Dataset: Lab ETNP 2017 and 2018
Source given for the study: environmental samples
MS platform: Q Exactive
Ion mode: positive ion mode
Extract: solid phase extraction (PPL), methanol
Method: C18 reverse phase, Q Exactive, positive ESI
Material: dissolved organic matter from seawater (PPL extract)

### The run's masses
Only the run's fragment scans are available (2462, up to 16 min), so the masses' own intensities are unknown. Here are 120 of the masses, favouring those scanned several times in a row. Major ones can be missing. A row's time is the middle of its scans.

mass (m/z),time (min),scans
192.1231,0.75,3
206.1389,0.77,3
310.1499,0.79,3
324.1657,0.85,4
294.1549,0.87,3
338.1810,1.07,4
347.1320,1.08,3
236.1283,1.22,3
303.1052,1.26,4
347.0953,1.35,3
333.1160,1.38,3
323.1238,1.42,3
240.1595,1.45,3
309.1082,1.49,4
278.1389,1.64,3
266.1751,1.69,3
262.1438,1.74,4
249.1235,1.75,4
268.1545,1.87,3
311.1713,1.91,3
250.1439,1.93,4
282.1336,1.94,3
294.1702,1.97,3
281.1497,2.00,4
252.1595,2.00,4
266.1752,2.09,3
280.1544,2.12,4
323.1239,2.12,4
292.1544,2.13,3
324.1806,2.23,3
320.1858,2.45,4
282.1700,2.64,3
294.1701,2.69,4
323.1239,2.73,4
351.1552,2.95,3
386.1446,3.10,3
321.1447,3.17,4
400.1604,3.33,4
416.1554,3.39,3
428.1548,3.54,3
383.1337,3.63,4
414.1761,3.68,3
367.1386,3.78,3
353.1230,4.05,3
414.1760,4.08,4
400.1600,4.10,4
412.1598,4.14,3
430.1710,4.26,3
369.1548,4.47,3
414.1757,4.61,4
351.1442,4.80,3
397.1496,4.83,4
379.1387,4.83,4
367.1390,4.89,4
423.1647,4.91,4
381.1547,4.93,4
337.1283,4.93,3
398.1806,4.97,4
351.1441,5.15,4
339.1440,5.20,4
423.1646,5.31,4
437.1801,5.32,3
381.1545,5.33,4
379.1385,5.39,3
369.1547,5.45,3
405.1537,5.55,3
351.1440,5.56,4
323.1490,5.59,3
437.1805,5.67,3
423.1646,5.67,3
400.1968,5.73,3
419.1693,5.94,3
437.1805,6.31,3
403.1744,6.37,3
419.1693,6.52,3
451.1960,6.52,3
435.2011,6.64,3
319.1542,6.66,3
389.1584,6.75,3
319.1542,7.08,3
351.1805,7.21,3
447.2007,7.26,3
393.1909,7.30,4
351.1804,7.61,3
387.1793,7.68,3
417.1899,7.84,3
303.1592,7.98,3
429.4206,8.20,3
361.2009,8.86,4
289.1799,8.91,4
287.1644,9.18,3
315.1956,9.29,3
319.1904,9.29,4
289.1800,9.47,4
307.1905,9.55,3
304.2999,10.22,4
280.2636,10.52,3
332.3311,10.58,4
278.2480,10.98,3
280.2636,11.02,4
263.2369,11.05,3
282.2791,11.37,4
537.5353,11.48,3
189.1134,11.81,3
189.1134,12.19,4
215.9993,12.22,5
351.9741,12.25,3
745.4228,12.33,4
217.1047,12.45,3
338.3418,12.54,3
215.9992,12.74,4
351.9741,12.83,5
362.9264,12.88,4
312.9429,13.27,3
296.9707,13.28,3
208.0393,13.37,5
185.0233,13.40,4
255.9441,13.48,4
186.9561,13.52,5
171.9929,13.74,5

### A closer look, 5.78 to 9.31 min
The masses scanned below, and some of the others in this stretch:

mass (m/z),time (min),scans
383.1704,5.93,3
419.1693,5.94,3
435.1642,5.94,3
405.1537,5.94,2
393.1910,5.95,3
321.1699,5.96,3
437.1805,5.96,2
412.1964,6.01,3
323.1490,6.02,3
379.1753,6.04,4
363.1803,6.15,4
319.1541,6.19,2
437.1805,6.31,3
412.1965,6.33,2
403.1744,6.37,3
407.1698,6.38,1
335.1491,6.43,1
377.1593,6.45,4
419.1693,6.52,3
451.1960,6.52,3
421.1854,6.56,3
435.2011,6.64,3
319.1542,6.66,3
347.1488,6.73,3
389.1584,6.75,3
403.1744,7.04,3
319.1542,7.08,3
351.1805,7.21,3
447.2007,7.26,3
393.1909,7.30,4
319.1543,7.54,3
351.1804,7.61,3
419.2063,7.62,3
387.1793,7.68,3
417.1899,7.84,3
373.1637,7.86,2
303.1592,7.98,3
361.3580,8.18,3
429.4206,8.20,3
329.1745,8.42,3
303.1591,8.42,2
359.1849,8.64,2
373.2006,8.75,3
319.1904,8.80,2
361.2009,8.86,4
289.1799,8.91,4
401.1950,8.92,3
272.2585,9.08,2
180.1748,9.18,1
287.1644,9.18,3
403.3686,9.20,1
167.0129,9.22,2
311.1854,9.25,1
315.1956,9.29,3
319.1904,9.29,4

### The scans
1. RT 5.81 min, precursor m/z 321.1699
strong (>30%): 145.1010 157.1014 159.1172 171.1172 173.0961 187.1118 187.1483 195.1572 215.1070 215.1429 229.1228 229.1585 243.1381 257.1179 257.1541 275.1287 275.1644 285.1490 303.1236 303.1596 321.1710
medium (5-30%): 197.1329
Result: C18H25O5+; most likely C18H24O5 as [M+H]+. No structure assigned.
Fragment ions:
  m/z 321.1710 precursor
  m/z 303.1596 C18H23O4+ (loss of H2O)
  m/z 285.1490 C18H21O3+ (loss of 2 H2O)
  m/z 275.1644 C17H23O3+ (loss of CH2O2)
  m/z 275.1287 C16H19O4+ (loss of C2H6O)
  m/z 257.1541 C17H21O2+ (loss of CH2O2 + H2O)
  m/z 257.1179 C16H17O3+
  m/z 243.1381 C16H19O2+ (loss of C2H6O3)
  m/z 229.1585 C16H21O+ (loss of C2H4O4)
  m/z 229.1228 C15H17O2+ (loss of C3H8O3)
  m/z 215.1429 C15H19O+
  m/z 215.1070 C14H15O2+
  m/z 197.1329 C15H17+
  m/z 187.1483 C14H19+
  m/z 187.1118 C13H15O+
  m/z 173.0961 C12H13O+
  m/z 171.1172 C13H15+
  m/z 159.1172 C12H15+
  m/z 157.1014 C12H13+
  m/z 145.1010 C11H13+

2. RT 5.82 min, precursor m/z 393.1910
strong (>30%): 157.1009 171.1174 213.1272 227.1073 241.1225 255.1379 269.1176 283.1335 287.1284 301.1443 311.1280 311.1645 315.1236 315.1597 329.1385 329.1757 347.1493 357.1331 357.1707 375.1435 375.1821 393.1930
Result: C21H29O7+; most likely C21H28O7 as [M+H]+. No structure assigned.
Fragment ions:
  m/z 393.1930 precursor
  m/z 357.1707 C21H25O5+ (loss of 2 H2O)
  m/z 347.1493 C19H23O6+ (loss of C2H6O)
  m/z 329.1757 C20H25O4+ (loss of CH2O2 + H2O)
  m/z 329.1385 C19H21O5+
  m/z 315.1597 C19H23O4+ (loss of C2H6O3)
  m/z 315.1236 C18H19O5+
  m/z 311.1645 C20H23O3+
  m/z 311.1280 C19H19O4+
  m/z 301.1443 C18H21O4+ (loss of C3H8O3)
  m/z 287.1284 C17H19O4+
  m/z 283.1335 C18H19O3+
  m/z 255.1379 C17H19O2+
  m/z 241.1225 C16H17O2+
  m/z 227.1073 C15H15O2+
  m/z 213.1272 C15H17O+
  m/z 171.1174 C13H15+
  m/z 157.1009 C12H13+

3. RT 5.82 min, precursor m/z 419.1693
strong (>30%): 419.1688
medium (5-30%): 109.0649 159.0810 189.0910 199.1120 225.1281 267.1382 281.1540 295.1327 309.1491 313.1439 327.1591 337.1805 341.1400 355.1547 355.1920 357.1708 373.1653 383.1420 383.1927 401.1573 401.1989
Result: Reads as metal adduct ion.

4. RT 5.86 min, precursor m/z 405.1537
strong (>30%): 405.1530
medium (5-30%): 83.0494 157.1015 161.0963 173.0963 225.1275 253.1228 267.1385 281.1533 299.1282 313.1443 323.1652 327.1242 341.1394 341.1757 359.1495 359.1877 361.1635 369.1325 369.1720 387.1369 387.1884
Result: Reads as calcium adduct ion (CaC15H29N2O8+).

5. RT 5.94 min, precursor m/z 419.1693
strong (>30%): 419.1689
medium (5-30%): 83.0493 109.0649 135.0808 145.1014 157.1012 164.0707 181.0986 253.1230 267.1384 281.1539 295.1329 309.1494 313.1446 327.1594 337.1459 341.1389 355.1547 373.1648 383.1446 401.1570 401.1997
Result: Tentative composition C22H27O8+.
Fragment ions:
  m/z 419.1689 precursor
  m/z 373.1648 C21H25O6+ (loss of CH2O2)
  m/z 355.1547 C21H23O5+ (loss of CH2O2 + H2O)
  m/z 341.1389 C20H21O5+ (loss of C2H6O3)
  m/z 327.1594 C20H23O4+ (loss of C2H4O4)
  m/z 313.1446 C19H21O4+
  m/z 309.1494 C20H21O3+
  m/z 295.1329 C19H19O3+
  m/z 281.1539 C19H21O2+
  m/z 267.1384 C18H19O2+
  m/z 253.1230 C17H17O2+
  m/z 157.1012 C12H13+
  m/z 145.1014 C11H13+
  m/z 135.0808 C9H11O+
  m/z 109.0649 C7H9O+
  m/z 83.0493 C5H7O+

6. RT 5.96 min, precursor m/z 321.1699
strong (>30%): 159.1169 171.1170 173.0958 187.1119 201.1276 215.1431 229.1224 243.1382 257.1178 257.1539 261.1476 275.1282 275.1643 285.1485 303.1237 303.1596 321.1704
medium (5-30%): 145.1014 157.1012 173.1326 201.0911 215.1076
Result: C18H25O5+; most likely C18H24O5 as [M+H]+. No structure assigned.
Fragment ions:
  m/z 321.1704 precursor
  m/z 303.1596 C18H23O4+ (loss of H2O)
  m/z 285.1485 C18H21O3+ (loss of 2 H2O)
  m/z 275.1643 C17H23O3+ (loss of CH2O2)
  m/z 275.1282 C16H19O4+ (loss of C2H6O)
  m/z 257.1539 C17H21O2+ (loss of CH2O2 + H2O)
  m/z 257.1178 C16H17O3+
  m/z 243.1382 C16H19O2+ (loss of C2H6O3)
  m/z 229.1224 C15H17O2+ (loss of C3H8O3)
  m/z 215.1431 C15H19O+
  m/z 215.1076 C14H15O2+
  m/z 201.1276 C14H17O+
  m/z 201.0911 C13H13O2+
  m/z 187.1119 C13H15O+
  m/z 173.1326 C13H17+
  m/z 173.0958 C12H13O+
  m/z 171.1170 C13H15+
  m/z 159.1169 C12H15+
  m/z 157.1012 C12H13+
  m/z 145.1014 C11H13+

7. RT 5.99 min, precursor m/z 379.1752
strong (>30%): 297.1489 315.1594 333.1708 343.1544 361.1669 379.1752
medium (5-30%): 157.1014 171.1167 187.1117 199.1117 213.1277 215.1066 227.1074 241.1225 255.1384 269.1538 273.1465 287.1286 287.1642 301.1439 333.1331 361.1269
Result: C20H27O7+; most likely C20H26O7 as [M+H]+. No structure assigned.
Fragment ions:
  m/z 379.1752 precursor
  m/z 343.1544 C20H23O5+ (loss of 2 H2O)
  m/z 333.1708 C19H25O5+ (loss of CH2O2)
  m/z 333.1331 C18H21O6+ (loss of C2H6O)
  m/z 315.1594 C19H23O4+ (loss of CH2O2 + H2O)
  m/z 301.1439 C18H21O4+ (loss of C2H6O3)
  m/z 297.1489 C19H21O3+
  m/z 287.1642 C18H23O3+ (loss of C2H4O4)
  m/z 287.1286 C17H19O4+ (loss of C3H8O3)
  m/z 269.1538 C18H21O2+
  m/z 255.1384 C17H19O2+
  m/z 241.1225 C16H17O2+
  m/z 227.1074 C15H15O2+
  m/z 215.1066 C14H15O2+
  m/z 213.1277 C15H17O+
  m/z 199.1117 C14H15O+
  m/z 187.1117 C13H15O+
  m/z 171.1167 C13H15+
  m/z 157.1014 C12H13+

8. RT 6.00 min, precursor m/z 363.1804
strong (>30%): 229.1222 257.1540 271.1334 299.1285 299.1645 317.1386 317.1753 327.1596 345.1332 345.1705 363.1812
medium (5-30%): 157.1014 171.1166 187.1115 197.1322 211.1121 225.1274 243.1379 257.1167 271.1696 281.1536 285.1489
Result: C20H27O6+; most likely C20H26O6 as [M+H]+. No structure assigned.
Fragment ions:
  m/z 363.1812 precursor
  m/z 345.1705 C20H25O5+ (loss of H2O)
  m/z 327.1596 C20H23O4+ (loss of 2 H2O)
  m/z 317.1753 C19H25O4+ (loss of CH2O2)
  m/z 317.1386 C18H21O5+ (loss of C2H6O)
  m/z 299.1645 C19H23O3+ (loss of CH2O2 + H2O)
  m/z 299.1285 C18H19O4+
  m/z 285.1489 C18H21O3+ (loss of C2H6O3)
  m/z 281.1536 C19H21O2+
  m/z 271.1696 C18H23O2+ (loss of C2H4O4)
  m/z 271.1334 C17H19O3+ (loss of C3H8O3)
  m/z 257.1540 C17H21O2+
  m/z 257.1167 C16H17O3+
  m/z 243.1379 C16H19O2+
  m/z 229.1222 C15H17O2+
  m/z 225.1274 C16H17O+
  m/z 211.1121 C15H15O+
  m/z 197.1322 C15H17+
  m/z 187.1115 C13H15O+
  m/z 171.1166 C13H15+
  m/z 157.1014 C12H13+

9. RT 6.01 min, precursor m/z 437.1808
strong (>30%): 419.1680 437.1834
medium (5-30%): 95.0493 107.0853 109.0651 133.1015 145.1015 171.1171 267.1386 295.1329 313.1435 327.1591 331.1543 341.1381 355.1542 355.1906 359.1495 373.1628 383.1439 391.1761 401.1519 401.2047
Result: C22H29O9+; most likely C22H28O9 as [M+H]+. No structure assigned. Likely class: Prenol lipids.
Fragment ions:
  m/z 437.1834 precursor
  m/z 391.1761 C21H27O7+ (loss of CH2O2)
  m/z 359.1495 C20H23O6+ (loss of C2H6O3)
  m/z 355.1542 C21H23O5+
  m/z 341.1381 C20H21O5+
  m/z 331.1543 C19H23O5+
  m/z 327.1591 C20H23O4+
  m/z 313.1435 C19H21O4+
  m/z 295.1329 C19H19O3+
  m/z 267.1386 C18H19O2+
  m/z 171.1171 C13H15+
  m/z 145.1015 C11H13+
  m/z 133.1015 C10H13+
  m/z 109.0651 C7H9O+
  m/z 107.0853 C8H11+
  m/z 95.0493 C6H7O+

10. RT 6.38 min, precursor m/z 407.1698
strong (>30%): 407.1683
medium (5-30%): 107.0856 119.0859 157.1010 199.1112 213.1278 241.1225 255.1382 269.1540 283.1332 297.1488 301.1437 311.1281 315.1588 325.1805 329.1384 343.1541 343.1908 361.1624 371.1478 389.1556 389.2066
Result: C21H27O8+; most likely C21H26O8 as [M+H]+. No structure assigned.
Fragment ions:
  m/z 407.1683 precursor
  m/z 343.1541 C20H23O5+ (loss of CH2O2 + H2O)
  m/z 329.1384 C19H21O5+ (loss of C2H6O3)
  m/z 315.1588 C19H23O4+ (loss of C2H4O4)
  m/z 311.1281 C19H19O4+
  m/z 301.1437 C18H21O4+
  m/z 297.1488 C19H21O3+
  m/z 283.1332 C18H19O3+
  m/z 269.1540 C18H21O2+
  m/z 255.1382 C17H19O2+
  m/z 241.1225 C16H17O2+
  m/z 213.1278 C15H17O+
  m/z 199.1112 C14H15O+
  m/z 157.1010 C12H13+
  m/z 119.0859 C9H11+
  m/z 107.0856 C8H11+

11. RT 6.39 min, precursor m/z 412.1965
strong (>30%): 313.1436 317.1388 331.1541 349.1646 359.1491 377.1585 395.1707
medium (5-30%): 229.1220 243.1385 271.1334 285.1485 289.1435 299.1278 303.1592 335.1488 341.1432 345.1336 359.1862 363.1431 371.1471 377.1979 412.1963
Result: C20H30NO8+; most likely C20H26O8 as [M+NH4]+. No structure assigned.
Fragment ions:
  m/z 412.1963 precursor
  m/z 395.1707 C20H27O8+ (loss of NH3)
  m/z 363.1431 C19H23O7+
  m/z 359.1491 C20H23O6+ (loss of 2 H2O + NH3)
  m/z 349.1646 C19H25O6+ (loss of CH5NO2)
  m/z 345.1336 C19H21O6+
  m/z 335.1488 C18H23O6+ (loss of C2H7NO2)
  m/z 331.1541 C19H23O5+
  m/z 317.1388 C18H21O5+
  m/z 313.1436 C19H21O4+
  m/z 303.1592 C18H23O4+
  m/z 299.1278 C18H19O4+
  m/z 289.1435 C17H21O4+
  m/z 285.1485 C18H21O3+
  m/z 271.1334 C17H19O3+
  m/z 243.1385 C16H19O2+
  m/z 229.1220 C15H17O2+

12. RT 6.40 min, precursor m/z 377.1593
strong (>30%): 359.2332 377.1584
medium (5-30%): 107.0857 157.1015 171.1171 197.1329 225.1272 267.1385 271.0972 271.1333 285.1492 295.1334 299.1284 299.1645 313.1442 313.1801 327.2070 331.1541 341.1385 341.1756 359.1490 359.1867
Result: The ion is C20H25O7+.
Fragment ions:
  m/z 377.1584 precursor
  m/z 359.1490 C20H23O6+ (loss of H2O)
  m/z 341.1385 C20H21O5+ (loss of 2 H2O)
  m/z 331.1541 C19H23O5+ (loss of CH2O2)
  m/z 313.1442 C19H21O4+ (loss of CH2O2 + H2O)
  m/z 299.1645 C19H23O3+ (loss of CH2O4)
  m/z 299.1284 C18H19O4+ (loss of C2H6O3)
  m/z 295.1334 C19H19O3+
  m/z 285.1492 C18H21O3+ (loss of C2H4O4)
  m/z 271.1333 C17H19O3+
  m/z 271.0972 C16H15O4+
  m/z 267.1385 C18H19O2+
  m/z 225.1272 C16H17O+
  m/z 197.1329 C15H17+
  m/z 171.1171 C13H15+
  m/z 157.1015 C12H13+
  m/z 107.0857 C8H11+

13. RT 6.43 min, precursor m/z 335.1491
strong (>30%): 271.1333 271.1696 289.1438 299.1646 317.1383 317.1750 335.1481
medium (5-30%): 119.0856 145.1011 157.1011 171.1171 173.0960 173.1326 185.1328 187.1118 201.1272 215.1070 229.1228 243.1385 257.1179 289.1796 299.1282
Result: The ion is C18H23O6+.
Fragment ions:
  m/z 335.1481 precursor
  m/z 317.1383 C18H21O5+ (loss of H2O)
  m/z 299.1282 C18H19O4+ (loss of 2 H2O)
  m/z 289.1438 C17H21O4+ (loss of CH2O2)
  m/z 271.1333 C17H19O3+ (loss of CH2O2 + H2O)
  m/z 257.1179 C16H17O3+ (loss of C2H6O3)
  m/z 243.1385 C16H19O2+ (loss of C2H4O4)
  m/z 229.1228 C15H17O2+
  m/z 215.1070 C14H15O2+
  m/z 201.1272 C14H17O+
  m/z 187.1118 C13H15O+
  m/z 185.1328 C14H17+
  m/z 173.1326 C13H17+
  m/z 173.0960 C12H13O+
  m/z 171.1171 C13H15+
  m/z 157.1011 C12H13+
  m/z 145.1011 C11H13+
  m/z 119.0856 C9H11+

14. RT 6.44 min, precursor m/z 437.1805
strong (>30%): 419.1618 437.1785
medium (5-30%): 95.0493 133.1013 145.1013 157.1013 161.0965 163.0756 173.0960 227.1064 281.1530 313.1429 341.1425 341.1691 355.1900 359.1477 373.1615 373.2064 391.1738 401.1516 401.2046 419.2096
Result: Tentative composition C22H29O9+.
Fragment ions:
  m/z 437.1785 precursor
  m/z 313.1429 C19H21O4+
  m/z 281.1530 C19H21O2+
  m/z 227.1064 C15H15O2+
  m/z 173.0960 C12H13O+
  m/z 163.0756 C10H11O2+
  m/z 161.0965 C11H13O+
  m/z 157.1013 C12H13+
  m/z 145.1013 C11H13+
  m/z 133.1013 C10H13+
  m/z 95.0493 C6H7O+

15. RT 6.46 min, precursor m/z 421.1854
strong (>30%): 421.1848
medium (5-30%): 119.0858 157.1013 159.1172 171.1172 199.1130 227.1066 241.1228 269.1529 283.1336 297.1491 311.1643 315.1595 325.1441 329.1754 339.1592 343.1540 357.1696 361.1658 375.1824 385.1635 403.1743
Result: C22H29O8+; most likely C22H28O8 as [M+H]+. No structure assigned.
Fragment ions:
  m/z 421.1848 precursor
  m/z 403.1743 C22H27O7+ (loss of H2O)
  m/z 361.1658 C20H25O6+ (loss of C2H4O2)
  m/z 357.1696 C21H25O5+ (loss of CH2O2 + H2O)
  m/z 343.1540 C20H23O5+ (loss of C2H6O3)
  m/z 339.1592 C21H23O4+
  m/z 329.1754 C20H25O4+ (loss of C2H4O4)
  m/z 325.1441 C20H21O4+
  m/z 315.1595 C19H23O4+
  m/z 311.1643 C20H23O3+
  m/z 297.1491 C19H21O3+
  m/z 283.1336 C18H19O3+
  m/z 269.1529 C18H21O2+
  m/z 241.1228 C16H17O2+
  m/z 227.1066 C15H15O2+
  m/z 171.1172 C13H15+
  m/z 159.1172 C12H15+
  m/z 157.1013 C12H13+
  m/z 119.0858 C9H11+

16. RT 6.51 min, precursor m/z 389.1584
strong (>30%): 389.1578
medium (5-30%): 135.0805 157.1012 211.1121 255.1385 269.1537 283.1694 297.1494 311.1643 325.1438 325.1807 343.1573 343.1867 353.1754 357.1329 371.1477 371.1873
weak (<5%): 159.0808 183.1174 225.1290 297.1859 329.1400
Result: Tentative composition C21H25O7+. This scan alone may not settle the call.
Fragment ions:
  m/z 389.1578 precursor
  m/z 357.1329 C20H21O6+ (loss of CH4O)
  m/z 325.1438 C20H21O4+ (loss of CH2O2 + H2O)
  m/z 311.1643 C20H23O3+ (loss of CH2O4)
  m/z 297.1494 C19H21O3+ (loss of C2H4O4)
  m/z 283.1694 C19H23O2+
  m/z 269.1537 C18H21O2+
  m/z 255.1385 C17H19O2+
  m/z 211.1121 C15H15O+
  m/z 183.1174 C14H15+
  m/z 159.0808 C11H11O+
  m/z 157.1012 C12H13+
  m/z 135.0805 C9H11O+

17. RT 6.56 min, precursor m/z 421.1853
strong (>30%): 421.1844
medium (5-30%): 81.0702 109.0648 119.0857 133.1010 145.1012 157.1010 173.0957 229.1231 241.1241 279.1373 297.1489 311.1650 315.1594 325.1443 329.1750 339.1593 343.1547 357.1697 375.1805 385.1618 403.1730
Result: C22H29O8+; most likely C22H28O8 as [M+H]+. No structure assigned.
Chance of each structure for C22H28O8 [M+H]+:
  CC1CC12C(=O)C1=C(C(=O)C2O)C2(C)CCCC(C)(CC(=O)O)C2C(O)C1OC=O, p=0.10
  something else, p=0.90
Fragment ions:
  m/z 421.1844 precursor
  m/z 375.1805 C21H27O6+ (loss of CH2O2)
  m/z 357.1697 C21H25O5+ (loss of CH2O2 + H2O)
  m/z 343.1547 C20H23O5+ (loss of C2H6O3)
  m/z 339.1593 C21H23O4+
  m/z 329.1750 C20H25O4+ (loss of C2H4O4)
  m/z 325.1443 C20H21O4+
  m/z 315.1594 C19H23O4+
  m/z 311.1650 C20H23O3+
  m/z 297.1489 C19H21O3+
  m/z 279.1373 C19H19O2+
  m/z 229.1231 C15H17O2+
  m/z 173.0957 C12H13O+
  m/z 157.1010 C12H13+
  m/z 145.1012 C11H13+
  m/z 133.1010 C10H13+
  m/z 119.0857 C9H11+
  m/z 109.0648 C7H9O+
  m/z 81.0702 C6H9+

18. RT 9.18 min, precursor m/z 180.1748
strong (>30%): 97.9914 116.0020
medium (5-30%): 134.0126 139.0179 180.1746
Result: The ion is C12H22N+. This scan alone may not settle the call. Some main peaks are unassigned, so the spectrum may be mixed.

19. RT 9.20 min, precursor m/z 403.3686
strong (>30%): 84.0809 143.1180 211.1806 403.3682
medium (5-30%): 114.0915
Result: C26H47N2O+; most likely C26H46N2O as [M+H]+. No structure assigned.
Fragment ions:
  m/z 403.3682 precursor
  m/z 211.1806 C12H23N2O+
  m/z 143.1180 C7H15N2O+
  m/z 114.0915 C6H12NO+
  m/z 84.0809 C5H10N+

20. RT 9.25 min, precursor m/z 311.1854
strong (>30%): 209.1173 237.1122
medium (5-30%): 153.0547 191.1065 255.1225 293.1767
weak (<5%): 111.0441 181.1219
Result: C17H27O5+; most likely C17H26O5 as [M+H]+. No structure assigned.
Fragment ions:
  m/z 255.1225 C13H19O5+ (loss of C4H8)
  m/z 237.1122 C13H17O4+ (loss of C4H10O)
  m/z 209.1173 C12H17O3+
  m/z 191.1065 C12H15O2+
  m/z 181.1219 C11H17O2+
  m/z 153.0547 C8H9O3+
  m/z 111.0441 C6H7O2+

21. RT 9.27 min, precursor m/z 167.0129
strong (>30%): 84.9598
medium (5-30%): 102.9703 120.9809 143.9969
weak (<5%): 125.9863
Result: Reads as inorganic or metal-containing ion.

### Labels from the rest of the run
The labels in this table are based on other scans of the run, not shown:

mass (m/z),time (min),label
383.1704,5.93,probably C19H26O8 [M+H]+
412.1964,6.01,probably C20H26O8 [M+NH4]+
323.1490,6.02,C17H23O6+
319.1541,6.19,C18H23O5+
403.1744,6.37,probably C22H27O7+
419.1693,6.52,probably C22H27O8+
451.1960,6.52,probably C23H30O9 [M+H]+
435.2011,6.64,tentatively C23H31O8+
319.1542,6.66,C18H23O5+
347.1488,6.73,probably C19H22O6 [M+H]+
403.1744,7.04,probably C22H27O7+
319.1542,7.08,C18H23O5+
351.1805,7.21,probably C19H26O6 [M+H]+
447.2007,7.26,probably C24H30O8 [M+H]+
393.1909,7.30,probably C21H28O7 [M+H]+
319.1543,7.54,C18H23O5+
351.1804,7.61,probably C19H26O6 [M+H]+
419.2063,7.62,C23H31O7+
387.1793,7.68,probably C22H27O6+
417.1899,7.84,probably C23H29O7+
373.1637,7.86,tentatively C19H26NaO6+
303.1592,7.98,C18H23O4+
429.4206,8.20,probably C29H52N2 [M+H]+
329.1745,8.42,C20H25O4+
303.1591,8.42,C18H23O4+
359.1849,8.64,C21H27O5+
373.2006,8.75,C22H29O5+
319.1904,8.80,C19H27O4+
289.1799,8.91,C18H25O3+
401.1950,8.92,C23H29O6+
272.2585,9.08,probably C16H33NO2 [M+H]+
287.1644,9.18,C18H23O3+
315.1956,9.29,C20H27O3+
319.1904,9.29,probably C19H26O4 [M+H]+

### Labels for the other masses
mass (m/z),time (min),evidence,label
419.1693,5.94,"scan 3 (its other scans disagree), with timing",probably [M+H-H2O]+ of the molecule that gives 437.1805 (C22H28O9)
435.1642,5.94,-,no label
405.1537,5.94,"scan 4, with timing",probably [M+Na]+ of the molecule that gives 383.1704 (C19H26O8)
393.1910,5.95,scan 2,probably C21H28O7 [M+H]+
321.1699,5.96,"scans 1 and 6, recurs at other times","probably C18H24O5 [M+H]+ (perhaps background, or a peak's tail)"
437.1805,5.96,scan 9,probably C22H28O9 [M+H]+
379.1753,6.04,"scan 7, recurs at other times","probably C20H26O7 [M+H]+ (perhaps background, or a peak's tail)"
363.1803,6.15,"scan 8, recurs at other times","probably C20H26O6 [M+H]+ (perhaps background, or a peak's tail)"
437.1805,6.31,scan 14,tentatively C22H29O9+
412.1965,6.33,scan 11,probably C20H26O8 [M+NH4]+
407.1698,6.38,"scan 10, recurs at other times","probably C21H26O8 [M+H]+ (perhaps background, or a peak's tail)"
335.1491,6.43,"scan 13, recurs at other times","C18H23O6+ (perhaps background, or a peak's tail)"
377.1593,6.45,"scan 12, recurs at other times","C20H25O7+ (perhaps background, or a peak's tail)"
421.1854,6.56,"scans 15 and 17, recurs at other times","probably C22H28O8 [M+H]+ (perhaps background, or a peak's tail)"
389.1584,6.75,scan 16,tentatively C21H25O7+
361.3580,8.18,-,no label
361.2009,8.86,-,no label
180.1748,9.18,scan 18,probably C12H22N+ (the spectrum may be mixed)
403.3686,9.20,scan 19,probably C26H46N2O [M+H]+
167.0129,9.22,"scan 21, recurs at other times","probably an inorganic or metal-containing ion (perhaps background, or a peak's tail)"
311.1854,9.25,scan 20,probably C17H26O5 [M+H]+

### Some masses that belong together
- At 5.93 min, 2 masses probably come from one molecule, C19H26O8: 383.1704 [M+H]+ and 405.1537 [M+Na]+.
- At 5.96 min, 2 masses probably come from one molecule, C22H28O9: 437.1805 [M+H]+ and 419.1693 [M+H-H2O]+.